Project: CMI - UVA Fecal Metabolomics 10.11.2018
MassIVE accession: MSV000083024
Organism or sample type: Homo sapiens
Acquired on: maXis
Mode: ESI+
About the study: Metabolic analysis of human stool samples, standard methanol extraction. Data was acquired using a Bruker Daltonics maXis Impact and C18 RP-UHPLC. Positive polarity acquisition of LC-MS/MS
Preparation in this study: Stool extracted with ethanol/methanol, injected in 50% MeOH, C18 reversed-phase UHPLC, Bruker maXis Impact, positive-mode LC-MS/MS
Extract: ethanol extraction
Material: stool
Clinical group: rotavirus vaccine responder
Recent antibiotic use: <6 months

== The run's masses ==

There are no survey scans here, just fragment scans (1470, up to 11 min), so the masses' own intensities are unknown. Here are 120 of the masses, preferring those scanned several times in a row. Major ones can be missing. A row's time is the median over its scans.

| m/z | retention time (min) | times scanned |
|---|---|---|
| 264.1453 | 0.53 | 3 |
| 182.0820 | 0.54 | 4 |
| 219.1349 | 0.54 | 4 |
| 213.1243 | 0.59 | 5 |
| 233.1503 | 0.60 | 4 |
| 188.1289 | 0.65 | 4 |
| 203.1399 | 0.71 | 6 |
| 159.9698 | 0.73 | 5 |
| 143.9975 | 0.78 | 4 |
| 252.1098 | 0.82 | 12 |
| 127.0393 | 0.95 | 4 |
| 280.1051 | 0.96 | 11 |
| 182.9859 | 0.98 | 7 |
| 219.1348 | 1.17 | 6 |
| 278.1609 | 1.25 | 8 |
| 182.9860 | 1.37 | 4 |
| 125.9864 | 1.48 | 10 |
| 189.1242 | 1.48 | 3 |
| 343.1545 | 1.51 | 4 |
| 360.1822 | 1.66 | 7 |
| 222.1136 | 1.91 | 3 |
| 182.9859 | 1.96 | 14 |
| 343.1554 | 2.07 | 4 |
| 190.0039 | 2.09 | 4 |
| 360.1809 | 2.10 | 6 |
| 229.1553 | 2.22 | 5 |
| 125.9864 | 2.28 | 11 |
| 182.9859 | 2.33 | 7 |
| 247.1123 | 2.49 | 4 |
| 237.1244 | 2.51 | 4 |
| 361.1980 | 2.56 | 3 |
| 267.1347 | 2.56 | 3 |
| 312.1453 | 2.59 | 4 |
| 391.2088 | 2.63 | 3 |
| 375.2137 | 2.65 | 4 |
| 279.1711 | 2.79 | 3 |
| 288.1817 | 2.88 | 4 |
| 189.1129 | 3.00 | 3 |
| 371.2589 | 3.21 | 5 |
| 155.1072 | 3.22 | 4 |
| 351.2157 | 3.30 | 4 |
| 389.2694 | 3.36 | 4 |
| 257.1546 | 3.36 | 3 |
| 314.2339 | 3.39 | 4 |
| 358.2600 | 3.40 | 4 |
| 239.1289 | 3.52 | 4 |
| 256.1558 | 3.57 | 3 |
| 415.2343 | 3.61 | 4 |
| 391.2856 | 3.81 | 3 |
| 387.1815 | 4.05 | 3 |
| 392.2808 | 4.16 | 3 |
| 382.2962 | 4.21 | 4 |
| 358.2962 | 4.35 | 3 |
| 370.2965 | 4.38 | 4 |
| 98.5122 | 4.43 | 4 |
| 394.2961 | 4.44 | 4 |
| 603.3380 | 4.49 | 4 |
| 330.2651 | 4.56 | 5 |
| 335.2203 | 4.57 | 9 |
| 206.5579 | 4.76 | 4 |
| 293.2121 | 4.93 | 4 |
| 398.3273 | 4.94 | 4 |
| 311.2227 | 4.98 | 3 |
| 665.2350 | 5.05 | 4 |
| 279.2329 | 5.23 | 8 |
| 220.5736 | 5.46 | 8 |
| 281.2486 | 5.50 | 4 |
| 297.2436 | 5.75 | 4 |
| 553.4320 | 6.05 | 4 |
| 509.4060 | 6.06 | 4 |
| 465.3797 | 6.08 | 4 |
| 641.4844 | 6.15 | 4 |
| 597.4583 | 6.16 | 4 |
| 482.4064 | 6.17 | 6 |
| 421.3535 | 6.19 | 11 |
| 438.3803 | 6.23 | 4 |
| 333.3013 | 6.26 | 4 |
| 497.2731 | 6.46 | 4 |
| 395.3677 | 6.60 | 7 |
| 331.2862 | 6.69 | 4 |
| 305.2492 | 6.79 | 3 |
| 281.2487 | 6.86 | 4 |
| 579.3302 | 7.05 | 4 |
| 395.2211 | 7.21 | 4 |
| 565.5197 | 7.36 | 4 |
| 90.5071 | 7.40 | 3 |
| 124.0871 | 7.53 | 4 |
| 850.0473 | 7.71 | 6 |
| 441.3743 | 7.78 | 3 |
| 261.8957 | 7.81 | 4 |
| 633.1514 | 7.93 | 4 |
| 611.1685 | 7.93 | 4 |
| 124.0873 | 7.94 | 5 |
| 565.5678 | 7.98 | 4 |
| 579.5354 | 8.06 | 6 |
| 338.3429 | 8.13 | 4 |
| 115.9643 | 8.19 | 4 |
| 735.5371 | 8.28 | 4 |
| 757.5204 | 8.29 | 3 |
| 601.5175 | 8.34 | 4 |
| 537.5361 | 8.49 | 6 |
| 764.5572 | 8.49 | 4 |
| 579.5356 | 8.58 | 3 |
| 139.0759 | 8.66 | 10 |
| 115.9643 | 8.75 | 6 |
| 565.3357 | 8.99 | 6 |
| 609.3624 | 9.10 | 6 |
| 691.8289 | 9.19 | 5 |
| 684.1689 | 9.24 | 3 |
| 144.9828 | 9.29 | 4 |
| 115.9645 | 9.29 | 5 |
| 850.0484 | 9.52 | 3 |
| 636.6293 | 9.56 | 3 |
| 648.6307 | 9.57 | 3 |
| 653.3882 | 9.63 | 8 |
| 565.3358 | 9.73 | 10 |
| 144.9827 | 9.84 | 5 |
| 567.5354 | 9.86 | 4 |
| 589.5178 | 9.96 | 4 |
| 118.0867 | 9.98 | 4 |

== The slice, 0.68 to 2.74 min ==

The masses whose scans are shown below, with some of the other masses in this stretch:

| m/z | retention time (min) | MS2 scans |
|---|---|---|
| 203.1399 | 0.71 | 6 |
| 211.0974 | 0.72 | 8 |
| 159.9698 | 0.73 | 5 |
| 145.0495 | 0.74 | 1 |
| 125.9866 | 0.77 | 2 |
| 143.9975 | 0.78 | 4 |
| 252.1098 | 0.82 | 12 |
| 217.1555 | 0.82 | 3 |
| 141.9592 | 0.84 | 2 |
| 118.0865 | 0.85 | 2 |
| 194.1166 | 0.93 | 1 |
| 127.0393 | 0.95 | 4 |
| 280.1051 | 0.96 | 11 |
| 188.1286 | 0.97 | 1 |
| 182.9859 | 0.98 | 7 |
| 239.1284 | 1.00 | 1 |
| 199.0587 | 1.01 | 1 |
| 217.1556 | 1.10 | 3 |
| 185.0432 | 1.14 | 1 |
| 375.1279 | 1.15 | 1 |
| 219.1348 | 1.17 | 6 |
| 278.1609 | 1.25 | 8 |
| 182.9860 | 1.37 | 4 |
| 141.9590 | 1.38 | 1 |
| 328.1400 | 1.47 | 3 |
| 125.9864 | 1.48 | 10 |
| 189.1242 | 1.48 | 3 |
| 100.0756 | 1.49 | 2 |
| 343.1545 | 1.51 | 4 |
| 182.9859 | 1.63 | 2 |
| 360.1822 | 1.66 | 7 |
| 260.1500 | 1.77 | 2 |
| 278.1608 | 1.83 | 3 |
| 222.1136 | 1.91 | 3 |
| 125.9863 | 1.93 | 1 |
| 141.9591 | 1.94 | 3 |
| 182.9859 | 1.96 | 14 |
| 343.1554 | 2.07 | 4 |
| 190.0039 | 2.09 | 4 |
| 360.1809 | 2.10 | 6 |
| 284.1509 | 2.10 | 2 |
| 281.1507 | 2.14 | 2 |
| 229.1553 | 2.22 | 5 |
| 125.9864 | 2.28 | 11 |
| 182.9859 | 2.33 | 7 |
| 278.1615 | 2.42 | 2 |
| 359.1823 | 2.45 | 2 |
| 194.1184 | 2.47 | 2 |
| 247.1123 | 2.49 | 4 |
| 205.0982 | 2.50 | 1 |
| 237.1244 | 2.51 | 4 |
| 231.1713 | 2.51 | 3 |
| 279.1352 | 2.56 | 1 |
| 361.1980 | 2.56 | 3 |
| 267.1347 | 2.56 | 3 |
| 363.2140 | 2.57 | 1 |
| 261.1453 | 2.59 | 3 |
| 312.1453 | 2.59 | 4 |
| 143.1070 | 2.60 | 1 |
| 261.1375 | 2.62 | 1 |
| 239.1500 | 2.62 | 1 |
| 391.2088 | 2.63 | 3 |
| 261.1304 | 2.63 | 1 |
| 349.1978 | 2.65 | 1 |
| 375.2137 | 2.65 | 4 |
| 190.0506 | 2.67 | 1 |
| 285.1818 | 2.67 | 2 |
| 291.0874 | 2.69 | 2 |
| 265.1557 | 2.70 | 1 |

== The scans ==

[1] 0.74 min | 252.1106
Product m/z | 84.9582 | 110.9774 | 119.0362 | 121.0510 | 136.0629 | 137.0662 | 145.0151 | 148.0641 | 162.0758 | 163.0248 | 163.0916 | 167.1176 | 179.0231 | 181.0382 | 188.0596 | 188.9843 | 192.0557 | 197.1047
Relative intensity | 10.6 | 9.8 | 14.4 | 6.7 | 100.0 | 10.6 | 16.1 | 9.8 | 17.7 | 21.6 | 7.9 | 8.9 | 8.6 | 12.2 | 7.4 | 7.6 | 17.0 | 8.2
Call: C10H14N5O3+; most likely C10H13N5O3 as [M+H]+. No structure assigned. This scan alone may not settle the call.
Ranked candidates for C10H13N5O3 [M+H]+: cordycepin, Nc1ncnc2c1ncn2C1OC(CO)CC1O, p=13% | 5'-deoxyadenosine, CC1OC(n2cnc3c(N)ncnc32)C(O)C1O, p=5% | Oxetanocin A, Nc1ncnc2c1ncn2C1OC(CO)C1CO, p=4% | Deoxyadenosine, Nc1ncnc2c1ncn2C1CC(O)C(CO)O1, p=4% | not listed, p=74%
Peaks: 119.0362 C5H3N4+ | 121.0510 C5H5N4+ | 136.0629 C5H6N5+

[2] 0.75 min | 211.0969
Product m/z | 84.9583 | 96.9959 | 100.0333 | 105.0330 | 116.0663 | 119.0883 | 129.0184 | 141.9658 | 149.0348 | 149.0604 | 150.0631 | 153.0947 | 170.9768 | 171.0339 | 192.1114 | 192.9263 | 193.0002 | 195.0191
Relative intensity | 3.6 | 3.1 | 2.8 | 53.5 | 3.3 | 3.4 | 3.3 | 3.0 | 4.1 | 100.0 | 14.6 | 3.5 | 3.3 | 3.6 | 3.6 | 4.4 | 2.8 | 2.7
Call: C11H15O4+; most likely C11H14O4 as [M+H]+. No structure assigned. This scan alone may not settle the call.
Ranked candidates for C11H14O4 [M+H]+: 2-(2-Hydroxyethoxy)ethyl benzoate, O=C(OCCOCCO)c1ccccc1, p=13% | not listed, p=87%
Peaks: 105.0330 C7H5O+ | 149.0604 C9H9O2+ (loss of C2H6O2)

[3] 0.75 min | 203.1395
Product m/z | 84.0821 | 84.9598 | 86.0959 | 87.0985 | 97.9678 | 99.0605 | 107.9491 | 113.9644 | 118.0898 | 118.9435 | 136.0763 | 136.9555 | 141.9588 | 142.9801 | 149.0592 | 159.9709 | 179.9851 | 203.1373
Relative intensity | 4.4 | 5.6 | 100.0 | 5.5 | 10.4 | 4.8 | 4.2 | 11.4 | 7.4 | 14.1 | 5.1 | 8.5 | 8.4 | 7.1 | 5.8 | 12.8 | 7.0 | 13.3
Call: C9H19N2O3+; most likely C9H18N2O3 as [M+H]+. No structure assigned. Class: Carboxylic acids and derivatives.
Ranked candidates for C9H18N2O3 [M+H]+: Ala-Leu, CC(C)CC(NC(=O)C(C)N)C(=O)O, p=11% | Ala-Ile, CCC(C)C(NC(=O)C(C)N)C(=O)O, p=9% | Leu-ala, CC(C)CC(N)C(=O)NC(C)C(=O)O, p=7% | not listed, p=73%
Peaks: 86.0959 C5H12N+ | 136.0763 C8H10NO+ | 203.1373 C9H19N2O3+ precursor

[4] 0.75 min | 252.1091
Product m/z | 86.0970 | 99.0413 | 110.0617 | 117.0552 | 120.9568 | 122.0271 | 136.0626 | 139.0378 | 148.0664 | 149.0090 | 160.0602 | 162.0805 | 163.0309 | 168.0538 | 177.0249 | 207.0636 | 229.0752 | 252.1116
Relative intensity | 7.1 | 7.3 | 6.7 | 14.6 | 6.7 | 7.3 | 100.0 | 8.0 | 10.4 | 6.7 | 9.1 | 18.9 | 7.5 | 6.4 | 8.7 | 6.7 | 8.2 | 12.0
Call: C10H14N5O3+; most likely C10H13N5O3 as [M+H]+. No structure assigned. This scan alone may not settle the call.
Ranked candidates for C10H13N5O3 [M+H]+: cordycepin, Nc1ncnc2c1ncn2C1OC(CO)CC1O, p=13% | 5'-deoxyadenosine, CC1OC(n2cnc3c(N)ncnc32)C(O)C1O, p=5% | Oxetanocin A, Nc1ncnc2c1ncn2C1OC(CO)C1CO, p=4% | Deoxyadenosine, Nc1ncnc2c1ncn2C1CC(O)C(CO)O1, p=4% | not listed, p=74%
Peaks: 117.0552 C5H9O3+ | 136.0626 C5H6N5+ | 252.1116 C10H14N5O3+ precursor

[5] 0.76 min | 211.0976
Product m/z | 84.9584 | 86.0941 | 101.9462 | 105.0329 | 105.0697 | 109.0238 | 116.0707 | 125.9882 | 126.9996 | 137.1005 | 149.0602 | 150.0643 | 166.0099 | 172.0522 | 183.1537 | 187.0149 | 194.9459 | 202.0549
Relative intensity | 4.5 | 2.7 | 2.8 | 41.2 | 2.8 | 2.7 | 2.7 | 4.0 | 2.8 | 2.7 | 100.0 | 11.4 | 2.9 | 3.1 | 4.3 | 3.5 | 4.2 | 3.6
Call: [M+H]+ of C11H14O4, probably 2-(2-Hydroxyethoxy)ethyl benzoate, O=C(OCCOCCO)c1ccccc1. Class: Benzene and substituted derivatives. This scan alone may not settle the call.
Ranked candidates for C11H14O4 [M+H]+: 2-(2-Hydroxyethoxy)ethyl benzoate, O=C(OCCOCCO)c1ccccc1, p=77% | not listed, p=23%
Peaks: 105.0329 C7H5O+ benzoyl | 149.0602 C9H9O2+ (*CCOC(=O)c1ccccc1)

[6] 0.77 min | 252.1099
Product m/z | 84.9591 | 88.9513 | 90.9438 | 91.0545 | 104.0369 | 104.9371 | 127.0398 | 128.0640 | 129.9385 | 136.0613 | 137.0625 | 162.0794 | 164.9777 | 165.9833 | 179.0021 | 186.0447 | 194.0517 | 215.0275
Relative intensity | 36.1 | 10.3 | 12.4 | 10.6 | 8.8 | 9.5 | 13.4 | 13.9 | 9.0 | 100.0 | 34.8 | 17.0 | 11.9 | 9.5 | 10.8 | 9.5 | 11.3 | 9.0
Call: Best ion formula, uncertain: C10H14N5O3+.

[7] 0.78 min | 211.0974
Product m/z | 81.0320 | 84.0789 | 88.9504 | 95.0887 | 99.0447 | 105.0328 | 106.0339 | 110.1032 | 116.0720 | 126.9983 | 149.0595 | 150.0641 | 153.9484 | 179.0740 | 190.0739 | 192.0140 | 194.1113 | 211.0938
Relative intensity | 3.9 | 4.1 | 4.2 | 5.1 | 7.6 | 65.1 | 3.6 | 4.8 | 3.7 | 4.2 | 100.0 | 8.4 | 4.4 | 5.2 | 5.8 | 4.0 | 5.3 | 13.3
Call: [M+H]+ of C11H14O4, probably 2-(2-Hydroxyethoxy)ethyl benzoate, O=C(OCCOCCO)c1ccccc1. Class: Benzene and substituted derivatives. This scan alone may not settle the call.
Ranked candidates for C11H14O4 [M+H]+: 2-(2-Hydroxyethoxy)ethyl benzoate, O=C(OCCOCCO)c1ccccc1, p=77% | not listed, p=23%
Peaks: 99.0447 C5H7O2+ | 105.0328 C7H5O+ benzoyl | 149.0595 C9H9O2+ (*CCOC(=O)c1ccccc1)

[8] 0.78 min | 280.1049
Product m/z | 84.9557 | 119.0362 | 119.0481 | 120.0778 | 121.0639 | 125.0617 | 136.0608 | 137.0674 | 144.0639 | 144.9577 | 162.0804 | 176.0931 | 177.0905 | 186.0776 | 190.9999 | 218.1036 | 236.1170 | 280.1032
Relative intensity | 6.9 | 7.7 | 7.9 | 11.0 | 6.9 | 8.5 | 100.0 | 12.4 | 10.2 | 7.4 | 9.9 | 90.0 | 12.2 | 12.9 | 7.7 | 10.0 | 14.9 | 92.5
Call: Best ion formula, uncertain: C11H14N5O4+.
Ranked candidates for C11H13N5O4 [M+H]+: decoyinine, C=C1OC(CO)(n2cnc3c(N)ncnc32)C(O)C1O, p=13% | CC(Nc1[nH]cnc2ncnc1-2)C1OC1(CO)C(=O)O (in silico), p=5% | not listed, p=82%
Peaks: 119.0362 C5H3N4+ | 120.0778 C3H10N3O2+ | 136.0608 C4H10NO4+ | 177.0905 C9H11N3O+• | 186.0776 C9H8N5+ (loss of C2H6O4) | 218.1036 C10H12N5O+ (loss of CH2O3) | 280.1032 C11H14N5O4+ precursor

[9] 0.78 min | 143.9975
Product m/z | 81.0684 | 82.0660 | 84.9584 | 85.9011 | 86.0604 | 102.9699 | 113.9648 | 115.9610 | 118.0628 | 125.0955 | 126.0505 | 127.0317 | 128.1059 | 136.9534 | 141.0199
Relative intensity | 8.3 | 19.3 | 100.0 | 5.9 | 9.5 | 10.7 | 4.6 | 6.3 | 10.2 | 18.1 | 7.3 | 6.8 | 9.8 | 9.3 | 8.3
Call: No formula scored well. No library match.

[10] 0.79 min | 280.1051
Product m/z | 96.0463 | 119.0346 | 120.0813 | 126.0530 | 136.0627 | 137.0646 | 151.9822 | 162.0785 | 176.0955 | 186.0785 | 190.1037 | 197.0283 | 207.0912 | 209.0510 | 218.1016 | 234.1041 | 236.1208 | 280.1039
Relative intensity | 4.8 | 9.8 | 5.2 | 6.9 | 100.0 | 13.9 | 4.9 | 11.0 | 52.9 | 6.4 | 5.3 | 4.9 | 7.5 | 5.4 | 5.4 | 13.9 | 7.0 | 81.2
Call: Best ion formula, uncertain: C11H14N5O4+.
Ranked candidates for C11H13N5O4 [M+H]+: decoyinine, C=C1OC(CO)(n2cnc3c(N)ncnc32)C(O)C1O, p=35% | not listed, p=65%
Peaks: 120.0813 C8H10N+ | 136.0627 C5H6N5+ | 162.0785 C7H8N5+ | 176.0955 C10H12N2O+• | 186.0785 C9H8N5+ (loss of C2H6O4) | 280.1039 C11H14N5O4+ precursor

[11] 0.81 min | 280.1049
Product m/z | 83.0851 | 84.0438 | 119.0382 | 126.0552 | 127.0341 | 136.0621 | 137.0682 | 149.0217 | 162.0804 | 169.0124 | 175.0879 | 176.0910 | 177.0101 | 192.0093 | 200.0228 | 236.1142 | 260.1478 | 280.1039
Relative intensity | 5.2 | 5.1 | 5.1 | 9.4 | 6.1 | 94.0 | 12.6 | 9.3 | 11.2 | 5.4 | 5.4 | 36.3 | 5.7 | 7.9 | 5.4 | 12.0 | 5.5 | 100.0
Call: [M+H]+ of C11H13N5O4; best candidate, uncertain: decoyinine, C=C1OC(CO)(n2cnc3c(N)ncnc32)C(O)C1O.
Ranked candidates for C11H13N5O4 [M+H]+: decoyinine, C=C1OC(CO)(n2cnc3c(N)ncnc32)C(O)C1O, p=58% | not listed, p=42%
Peaks: 83.0851 C6H11+ | 84.0438 C4H6NO+ | 126.0552 C6H8NO2+ | 136.0621 C5H6N5+ | 175.0879 C10H11N2O+ | 236.1142 C10H14N5O2+ (loss of CO2) | 280.1039 C11H14N5O4+ precursor

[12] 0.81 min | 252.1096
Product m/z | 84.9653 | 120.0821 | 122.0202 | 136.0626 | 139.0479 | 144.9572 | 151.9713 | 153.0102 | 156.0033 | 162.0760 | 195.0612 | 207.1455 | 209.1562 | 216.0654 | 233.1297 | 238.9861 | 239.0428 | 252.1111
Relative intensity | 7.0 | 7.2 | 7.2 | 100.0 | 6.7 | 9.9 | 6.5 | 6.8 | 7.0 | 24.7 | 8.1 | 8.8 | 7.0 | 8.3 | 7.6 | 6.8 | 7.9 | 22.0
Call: C10H14N5O3+; most likely C10H13N5O3 as [M+H]+. No structure assigned.
Ranked candidates for C10H13N5O3 [M+H]+: cordycepin, Nc1ncnc2c1ncn2C1OC(CO)CC1O, p=26% | Oxetanocin A, Nc1ncnc2c1ncn2C1OC(CO)C1CO, p=4% | 5'-deoxyadenosine, CC1OC(n2cnc3c(N)ncnc32)C(O)C1O, p=3% | not listed, p=67%
Peaks: 136.0626 C5H6N5+ | 252.1111 C10H14N5O3+ precursor

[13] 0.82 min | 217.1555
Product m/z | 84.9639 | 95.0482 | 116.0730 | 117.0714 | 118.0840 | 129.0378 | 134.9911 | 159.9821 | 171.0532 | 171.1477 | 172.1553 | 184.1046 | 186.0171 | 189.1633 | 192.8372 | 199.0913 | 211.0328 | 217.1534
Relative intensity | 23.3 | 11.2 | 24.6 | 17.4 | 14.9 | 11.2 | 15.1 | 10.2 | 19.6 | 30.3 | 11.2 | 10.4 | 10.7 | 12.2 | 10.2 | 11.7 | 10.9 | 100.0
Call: No formula scored well. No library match.

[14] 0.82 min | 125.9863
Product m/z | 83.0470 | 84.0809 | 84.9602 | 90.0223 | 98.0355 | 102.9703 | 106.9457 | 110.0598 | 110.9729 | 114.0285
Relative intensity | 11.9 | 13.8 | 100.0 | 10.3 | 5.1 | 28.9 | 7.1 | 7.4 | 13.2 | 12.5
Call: Likely inorganic or metal-containing ion.

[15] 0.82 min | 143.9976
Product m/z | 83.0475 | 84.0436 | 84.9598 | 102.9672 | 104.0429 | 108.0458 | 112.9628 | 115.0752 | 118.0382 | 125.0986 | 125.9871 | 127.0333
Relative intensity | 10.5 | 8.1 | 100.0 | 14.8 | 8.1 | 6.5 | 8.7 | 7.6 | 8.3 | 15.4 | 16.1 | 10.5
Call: Probably not a sample metabolite as such: calcium adduct ion, CaC3H6NO3+.

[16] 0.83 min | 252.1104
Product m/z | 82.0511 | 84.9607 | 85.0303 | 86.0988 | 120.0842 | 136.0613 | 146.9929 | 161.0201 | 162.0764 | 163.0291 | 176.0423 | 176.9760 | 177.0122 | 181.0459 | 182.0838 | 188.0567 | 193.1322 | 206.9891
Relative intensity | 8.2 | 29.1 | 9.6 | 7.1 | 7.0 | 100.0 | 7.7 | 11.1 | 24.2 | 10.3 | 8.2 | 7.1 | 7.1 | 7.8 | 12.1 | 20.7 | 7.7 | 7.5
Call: C10H14N5O3+; most likely C10H13N5O3 as [M+H]+. No structure assigned. This scan alone may not settle the call.
Ranked candidates for C10H13N5O3 [M+H]+: cordycepin, Nc1ncnc2c1ncn2C1OC(CO)CC1O, p=16% | 5'-deoxyadenosine, CC1OC(n2cnc3c(N)ncnc32)C(O)C1O, p=3% | Oxetanocin A, Nc1ncnc2c1ncn2C1OC(CO)C1CO, p=3% | not listed, p=78%
Peaks: 136.0613 C5H6N5+ | 188.0567 C8H6N5O+

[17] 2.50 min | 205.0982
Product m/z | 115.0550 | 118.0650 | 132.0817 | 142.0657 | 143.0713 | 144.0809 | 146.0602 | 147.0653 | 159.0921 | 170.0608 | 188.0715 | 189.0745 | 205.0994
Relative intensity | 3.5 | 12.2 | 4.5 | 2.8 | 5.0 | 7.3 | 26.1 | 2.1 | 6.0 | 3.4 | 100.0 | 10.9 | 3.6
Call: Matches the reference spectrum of Tryptophan. Formula C11H12N2O2, ion [M+H]+, structure NC(Cc1c[nH]c2ccccc12)C(=O)O. Ambiguous: O=C(O)CNCc1c[nH]c2ccccc12 fits too. (Indoles and derivatives).
Peaks: 115.0550 C9H7+ (loss of C2H6N2O2) | 118.0650 C8H8N+ (loss of C3H5NO2) | 132.0817 C9H10N+ (loss of C2H3NO2) | 142.0657 C10H8N+ (loss of CH5NO2) | 144.0809 C10H10N+ (loss of CH3NO2) | 146.0602 C9H8NO+ (loss of C2H5NO) | 159.0921 C10H11N2+ (loss of CH2O2) | 170.0608 C11H8NO+ (loss of H2O + NH3) | 188.0715 C11H10NO2+ (loss of NH3) | 205.0994 C11H13N2O2+ precursor

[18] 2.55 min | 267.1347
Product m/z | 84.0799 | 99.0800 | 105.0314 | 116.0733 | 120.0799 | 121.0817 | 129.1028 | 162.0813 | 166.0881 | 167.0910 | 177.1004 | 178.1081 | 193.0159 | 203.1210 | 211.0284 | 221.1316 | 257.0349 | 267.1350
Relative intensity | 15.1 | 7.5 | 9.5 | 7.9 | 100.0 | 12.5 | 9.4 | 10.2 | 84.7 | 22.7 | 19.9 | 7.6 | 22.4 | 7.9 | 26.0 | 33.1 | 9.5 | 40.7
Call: C13H19N2O4+; most likely C13H18N2O4 as [M+H]+. No structure assigned.

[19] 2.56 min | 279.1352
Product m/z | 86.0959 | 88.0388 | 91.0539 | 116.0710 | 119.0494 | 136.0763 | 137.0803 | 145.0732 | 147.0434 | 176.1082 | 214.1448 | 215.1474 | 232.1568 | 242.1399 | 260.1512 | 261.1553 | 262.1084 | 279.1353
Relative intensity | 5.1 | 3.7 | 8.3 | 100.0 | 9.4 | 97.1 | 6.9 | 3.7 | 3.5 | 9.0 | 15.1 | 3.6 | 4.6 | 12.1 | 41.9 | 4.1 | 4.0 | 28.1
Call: Likely tyrosyl-proline, NC(Cc1ccc(O)cc1)C(=O)N1CCCC1C(=O)O or a close isomer (C14H18N2O4, [M+H]+). Class: Carboxylic acids and derivatives.
Peaks: 86.0959 C5H12N+ | 91.0539 C7H7+ | 116.0710 C5H10NO2+ | 119.0494 C8H7O+ | 136.0763 C8H10NO+ | 176.1082 C11H14NO+ | 262.1084 C14H16NO4+ (loss of NH3)

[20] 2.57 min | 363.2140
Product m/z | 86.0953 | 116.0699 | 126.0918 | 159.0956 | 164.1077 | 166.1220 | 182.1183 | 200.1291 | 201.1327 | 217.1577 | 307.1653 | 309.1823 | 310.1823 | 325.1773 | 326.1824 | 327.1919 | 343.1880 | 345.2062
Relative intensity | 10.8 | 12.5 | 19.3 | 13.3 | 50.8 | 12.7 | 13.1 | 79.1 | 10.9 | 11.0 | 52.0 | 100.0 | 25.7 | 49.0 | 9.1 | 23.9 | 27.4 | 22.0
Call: C16H31N2O7+; most likely C16H30N2O7 as [M+H]+. No structure assigned.
Peaks: 116.0699 C5H10NO2+ | 126.0918 C7H12NO+ | 164.1077 C10H14NO+ | 166.1220 C10H16NO+ | 182.1183 C10H16NO2+ | 200.1291 C10H18NO3+ | 309.1823 C16H25N2O4+ (loss of 3 H2O) | 327.1919 C16H27N2O5+ (loss of 2 H2O)

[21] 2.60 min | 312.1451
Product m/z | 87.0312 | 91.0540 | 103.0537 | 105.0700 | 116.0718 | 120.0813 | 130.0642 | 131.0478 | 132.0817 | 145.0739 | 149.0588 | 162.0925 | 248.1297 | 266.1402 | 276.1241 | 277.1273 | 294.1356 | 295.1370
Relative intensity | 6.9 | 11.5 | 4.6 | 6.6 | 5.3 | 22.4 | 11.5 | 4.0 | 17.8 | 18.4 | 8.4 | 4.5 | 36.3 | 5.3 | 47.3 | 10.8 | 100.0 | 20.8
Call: C15H22NO6+; most likely C15H21NO6 as [M+H]+. No structure assigned.
Ranked candidates for C15H21NO6 [M+H]+: CC1OC(O)(CNC(Cc2ccccc2)C(=O)O)C(O)C1O (in silico), p=13% | not listed, p=87%
Peaks: 91.0540 C7H7+ | 103.0537 C8H7+ | 105.0700 C8H9+ | 116.0718 C5H10NO2+ | 120.0813 C8H10N+ | 132.0817 C9H10N+ | 162.0925 C10H12NO+ | 248.1297 C14H18NO3+ (loss of CH2O2 + H2O) | 266.1402 C14H20NO4+ (loss of CH2O2) | 276.1241 C15H18NO4+ (loss of 2 H2O) | 294.1356 C15H20NO5+ (loss of H2O)

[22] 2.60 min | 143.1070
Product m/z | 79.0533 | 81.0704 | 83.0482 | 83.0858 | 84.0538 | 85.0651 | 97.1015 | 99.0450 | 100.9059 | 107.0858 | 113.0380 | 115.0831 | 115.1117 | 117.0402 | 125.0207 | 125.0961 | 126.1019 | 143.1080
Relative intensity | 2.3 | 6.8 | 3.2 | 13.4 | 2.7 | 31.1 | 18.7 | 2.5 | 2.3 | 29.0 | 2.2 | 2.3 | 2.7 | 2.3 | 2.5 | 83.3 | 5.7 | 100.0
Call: C8H15O2+; most likely C8H14O2 as [M+H]+. No structure assigned.
Peaks: 81.0704 C6H9+ (loss of C2H6O2) | 83.0858 C6H11+ (loss of C2H4O2) | 85.0651 C5H9O+ (loss of C3H6O) | 97.1015 C7H13+ (loss of CH2O2) | 107.0858 C8H11+ (loss of 2 H2O) | 125.0961 C8H13O+ (loss of H2O) | 143.1080 C8H15O2+ precursor

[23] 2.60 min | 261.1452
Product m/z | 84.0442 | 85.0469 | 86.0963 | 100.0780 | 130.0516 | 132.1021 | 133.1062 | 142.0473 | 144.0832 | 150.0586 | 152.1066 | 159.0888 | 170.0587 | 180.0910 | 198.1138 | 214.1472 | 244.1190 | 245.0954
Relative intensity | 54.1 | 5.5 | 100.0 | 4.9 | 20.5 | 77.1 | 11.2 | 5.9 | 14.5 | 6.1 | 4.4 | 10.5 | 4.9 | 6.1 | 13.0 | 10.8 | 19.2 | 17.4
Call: Precursor loses NH3 to 244.1190, C5H7NO3 to 132.1021. Formula candidates: C11H21N2O5+ 0.92. If right, neutral C11H20N2O5, [M+H]+. Assuming C11H21N2O5+: assigned ions: 244.1190 C11H18NO5+, 198.1138 C10H16NO3+, 152.1066 C9H14NO+, 132.1021 C6H14NO2+, 86.0963 C5H12N+, 84.0442 C4H6NO+. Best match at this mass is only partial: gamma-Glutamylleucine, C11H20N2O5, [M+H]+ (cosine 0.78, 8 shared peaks).

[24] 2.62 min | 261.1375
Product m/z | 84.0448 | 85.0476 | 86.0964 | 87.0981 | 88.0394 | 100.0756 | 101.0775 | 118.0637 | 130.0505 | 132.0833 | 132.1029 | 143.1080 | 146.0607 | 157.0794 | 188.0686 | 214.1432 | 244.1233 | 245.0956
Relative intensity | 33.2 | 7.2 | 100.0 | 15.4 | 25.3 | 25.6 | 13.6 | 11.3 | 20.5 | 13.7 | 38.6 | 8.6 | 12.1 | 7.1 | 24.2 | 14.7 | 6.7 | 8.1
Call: Small ions: 132.1029 C6H14NO2+, 88.0394 C3H6NO2+, 86.0964 C5H12N+, 84.0448 C4H6NO+. Often a marker: 86.0964 (leucine or isoleucine immonium), 84.0448 (glutamate or glutamine fragment); isomers are possible. No formula scored well. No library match.

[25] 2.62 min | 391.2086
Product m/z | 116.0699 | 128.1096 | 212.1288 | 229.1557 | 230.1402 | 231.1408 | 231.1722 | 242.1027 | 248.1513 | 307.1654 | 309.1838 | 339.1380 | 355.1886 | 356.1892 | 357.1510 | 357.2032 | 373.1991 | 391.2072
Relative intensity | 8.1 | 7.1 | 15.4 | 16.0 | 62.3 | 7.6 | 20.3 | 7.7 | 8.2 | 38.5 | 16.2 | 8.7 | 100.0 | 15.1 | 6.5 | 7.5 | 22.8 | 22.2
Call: C17H31N2O8+; most likely C17H30N2O8 as [M+H]+. No structure assigned. Class: Carboxylic acids and derivatives.
Ranked candidates for C17H30N2O8 [M+H]+: CC(C)CC(NCC(=O)C(O)C(O)C(O)CO)C(=O)N1CCCC1C(=O)O (in silico), p=17% | CCC(C)C(NCC(=O)C(O)C(O)C(O)CO)C(=O)N1CCCC1C(=O)O (in silico), p=3% | not listed, p=80%
Peaks: 116.0699 C5H10NO2+ | 212.1288 C11H18NO3+ | 229.1557 C11H21N2O3+ | 230.1402 C11H20NO4+ | 242.1027 C11H16NO5+ | 307.1654 C16H23N2O4+ | 355.1886 C17H27N2O6+ (loss of 2 H2O) | 373.1991 C17H29N2O7+ (loss of H2O) | 391.2072 C17H31N2O8+ precursor

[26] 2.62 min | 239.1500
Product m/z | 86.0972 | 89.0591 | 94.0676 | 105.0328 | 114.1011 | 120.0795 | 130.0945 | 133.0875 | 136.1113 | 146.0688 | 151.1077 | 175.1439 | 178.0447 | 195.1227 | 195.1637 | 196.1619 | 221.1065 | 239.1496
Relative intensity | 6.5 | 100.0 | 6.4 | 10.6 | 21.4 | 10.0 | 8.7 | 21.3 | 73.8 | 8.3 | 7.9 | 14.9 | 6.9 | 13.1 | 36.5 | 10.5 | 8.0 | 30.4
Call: Tentatively pentaethylene glycol, OCCOCCOCCOCCOCCO or a related isomer (C10H22O6, [M+H]+).

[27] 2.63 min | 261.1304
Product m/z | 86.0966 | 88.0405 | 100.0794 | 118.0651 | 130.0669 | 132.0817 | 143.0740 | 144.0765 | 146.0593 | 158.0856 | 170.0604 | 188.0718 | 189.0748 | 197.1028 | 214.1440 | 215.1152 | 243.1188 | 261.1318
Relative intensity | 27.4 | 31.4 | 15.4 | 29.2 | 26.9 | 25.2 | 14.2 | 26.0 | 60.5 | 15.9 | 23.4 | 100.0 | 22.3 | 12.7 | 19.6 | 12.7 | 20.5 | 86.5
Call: Precursor loses H2O to 243.1188. Small ions: 144.0765 C5H10N3O2+, 118.0651 C8H8N+, 86.0966 C5H12N+. Often a marker: 86.0966 (leucine or isoleucine immonium); isomers are possible. No formula scored well. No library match.

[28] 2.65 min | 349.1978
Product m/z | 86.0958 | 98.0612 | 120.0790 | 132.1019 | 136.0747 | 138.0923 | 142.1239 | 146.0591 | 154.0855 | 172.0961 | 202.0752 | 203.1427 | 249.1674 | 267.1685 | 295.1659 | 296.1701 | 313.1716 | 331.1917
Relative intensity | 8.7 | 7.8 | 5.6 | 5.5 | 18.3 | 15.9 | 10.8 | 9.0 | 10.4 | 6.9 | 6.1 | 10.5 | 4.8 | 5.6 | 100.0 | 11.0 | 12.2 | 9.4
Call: Precursor loses 3 H2O to 295.1659. Small ions: 138.0923 C8H12NO+. Formula candidates: C15H29N2O7+ 0.09. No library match.

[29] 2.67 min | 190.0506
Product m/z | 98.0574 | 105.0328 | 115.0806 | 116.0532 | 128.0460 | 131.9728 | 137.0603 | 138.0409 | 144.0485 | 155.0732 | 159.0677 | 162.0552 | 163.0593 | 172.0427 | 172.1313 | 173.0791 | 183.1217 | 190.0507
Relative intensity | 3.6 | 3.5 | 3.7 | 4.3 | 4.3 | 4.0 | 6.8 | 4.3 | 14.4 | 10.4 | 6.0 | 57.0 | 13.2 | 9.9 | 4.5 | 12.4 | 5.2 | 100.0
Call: C10H8NO3+; most likely C10H7NO3 as [M+H]+. No structure assigned.

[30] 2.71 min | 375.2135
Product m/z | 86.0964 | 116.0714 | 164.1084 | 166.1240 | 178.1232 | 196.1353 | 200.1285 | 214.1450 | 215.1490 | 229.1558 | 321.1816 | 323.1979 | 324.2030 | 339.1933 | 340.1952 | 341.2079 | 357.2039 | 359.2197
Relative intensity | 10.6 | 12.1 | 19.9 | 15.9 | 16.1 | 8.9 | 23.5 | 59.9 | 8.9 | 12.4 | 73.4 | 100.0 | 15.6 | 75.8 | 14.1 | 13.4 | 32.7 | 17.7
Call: C17H31N2O7+; most likely C17H30N2O7 as [M+H]+. No structure assigned.
Peaks: 86.0964 C5H12N+ | 116.0714 C5H10NO2+ | 178.1232 C11H16NO+ | 200.1285 C10H18NO3+ | 214.1450 C11H20NO3+ | 229.1558 C11H21N2O3+ | 321.1816 C17H25N2O4+ (loss of 3 H2O) | 339.1933 C17H27N2O5+ (loss of 2 H2O) | 357.2039 C17H29N2O6+ (loss of H2O)

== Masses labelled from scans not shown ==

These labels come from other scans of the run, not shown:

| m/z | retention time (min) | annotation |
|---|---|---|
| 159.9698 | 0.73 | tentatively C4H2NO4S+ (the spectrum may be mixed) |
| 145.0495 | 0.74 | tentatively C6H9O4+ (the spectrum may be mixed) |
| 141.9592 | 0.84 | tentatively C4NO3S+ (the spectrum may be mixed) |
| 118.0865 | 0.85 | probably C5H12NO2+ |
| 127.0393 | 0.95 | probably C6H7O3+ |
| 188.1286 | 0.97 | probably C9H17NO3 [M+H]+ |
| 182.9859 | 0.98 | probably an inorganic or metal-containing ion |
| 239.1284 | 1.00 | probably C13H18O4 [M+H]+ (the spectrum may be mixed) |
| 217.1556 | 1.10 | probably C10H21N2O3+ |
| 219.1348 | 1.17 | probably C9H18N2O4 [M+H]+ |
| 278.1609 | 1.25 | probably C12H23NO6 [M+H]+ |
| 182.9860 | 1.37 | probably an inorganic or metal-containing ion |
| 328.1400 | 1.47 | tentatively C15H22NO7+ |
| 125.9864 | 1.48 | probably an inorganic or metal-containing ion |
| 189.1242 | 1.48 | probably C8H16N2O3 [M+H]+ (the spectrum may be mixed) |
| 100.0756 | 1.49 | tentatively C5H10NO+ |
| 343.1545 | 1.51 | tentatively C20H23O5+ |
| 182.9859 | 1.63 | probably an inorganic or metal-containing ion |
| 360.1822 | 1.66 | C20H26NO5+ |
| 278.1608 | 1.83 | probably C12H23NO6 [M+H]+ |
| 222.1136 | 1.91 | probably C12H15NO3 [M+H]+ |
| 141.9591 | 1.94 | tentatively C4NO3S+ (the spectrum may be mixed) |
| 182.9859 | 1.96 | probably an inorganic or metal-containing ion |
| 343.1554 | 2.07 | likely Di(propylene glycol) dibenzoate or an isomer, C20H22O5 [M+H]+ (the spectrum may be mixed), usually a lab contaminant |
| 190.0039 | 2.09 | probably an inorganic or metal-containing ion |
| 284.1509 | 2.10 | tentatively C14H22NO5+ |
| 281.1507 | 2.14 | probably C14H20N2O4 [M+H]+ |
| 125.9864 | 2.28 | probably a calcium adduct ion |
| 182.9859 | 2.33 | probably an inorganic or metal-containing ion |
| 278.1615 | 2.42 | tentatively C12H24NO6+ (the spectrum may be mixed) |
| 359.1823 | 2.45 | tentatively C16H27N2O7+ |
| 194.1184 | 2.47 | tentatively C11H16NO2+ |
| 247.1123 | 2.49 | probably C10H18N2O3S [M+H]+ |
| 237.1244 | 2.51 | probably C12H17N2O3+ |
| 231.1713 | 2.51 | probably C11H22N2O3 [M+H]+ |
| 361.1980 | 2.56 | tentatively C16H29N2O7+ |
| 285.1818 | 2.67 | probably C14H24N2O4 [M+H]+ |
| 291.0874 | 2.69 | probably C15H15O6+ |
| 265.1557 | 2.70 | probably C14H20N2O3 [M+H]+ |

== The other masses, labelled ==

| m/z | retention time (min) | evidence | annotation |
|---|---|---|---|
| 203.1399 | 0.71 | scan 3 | probably C9H18N2O3 [M+H]+ |
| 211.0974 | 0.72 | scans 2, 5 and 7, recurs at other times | likely 2-(2-Hydroxyethoxy)ethyl benzoate, C11H14O4 [M+H]+, usually a lab contaminant (perhaps background, or a peak's tail) |
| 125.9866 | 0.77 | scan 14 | probably an inorganic or metal-containing ion |
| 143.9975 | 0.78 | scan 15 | probably a calcium adduct ion |
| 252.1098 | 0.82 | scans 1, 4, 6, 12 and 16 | probably C10H13N5O3 [M+H]+ |
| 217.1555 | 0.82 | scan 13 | no label |
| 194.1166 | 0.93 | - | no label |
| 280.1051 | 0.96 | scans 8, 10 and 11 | tentatively decoyinine, C11H13N5O4 [M+H]+ |
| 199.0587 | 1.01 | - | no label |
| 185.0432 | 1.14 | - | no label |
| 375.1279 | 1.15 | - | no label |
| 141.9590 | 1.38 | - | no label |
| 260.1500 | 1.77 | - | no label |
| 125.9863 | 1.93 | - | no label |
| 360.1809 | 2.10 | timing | probably [M+NH4]+ of the molecule that gives 343.1554 (likely Di(propylene glycol) dibenzoate or an isomer), usually a lab contaminant |
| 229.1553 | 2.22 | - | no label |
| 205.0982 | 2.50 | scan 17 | putatively Tryptophan or an isomer, C11H12N2O2 [M+H]+ |
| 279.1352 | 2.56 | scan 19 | likely tyrosyl-proline or an isomer, C14H18N2O4 [M+H]+ |
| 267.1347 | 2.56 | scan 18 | probably C13H18N2O4 [M+H]+ |
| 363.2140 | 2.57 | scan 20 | probably C16H30N2O7 [M+H]+ |
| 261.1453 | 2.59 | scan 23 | no label |
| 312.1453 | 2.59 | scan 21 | probably C15H21NO6 [M+H]+ |
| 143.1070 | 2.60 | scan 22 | probably C8H14O2 [M+H]+ |
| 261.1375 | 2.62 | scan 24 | no label |
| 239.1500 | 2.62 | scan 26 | tentatively pentaethylene glycol or an isomer, C10H22O6 [M+H]+, usually a lab contaminant |
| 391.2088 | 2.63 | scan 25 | probably C17H30N2O8 [M+H]+ |
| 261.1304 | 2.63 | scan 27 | no label |
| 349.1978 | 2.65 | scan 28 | no label |
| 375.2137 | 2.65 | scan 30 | probably C17H30N2O7 [M+H]+ |
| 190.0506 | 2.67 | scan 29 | probably C10H7NO3 [M+H]+ |

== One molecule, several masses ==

- At 2.07 min, 2 masses probably come from one molecule, likely Di(propylene glycol) dibenzoate or an isomer (C20H22O5), usually a lab contaminant: 343.1554 [M+H]+ and 360.1809 [M+NH4]+.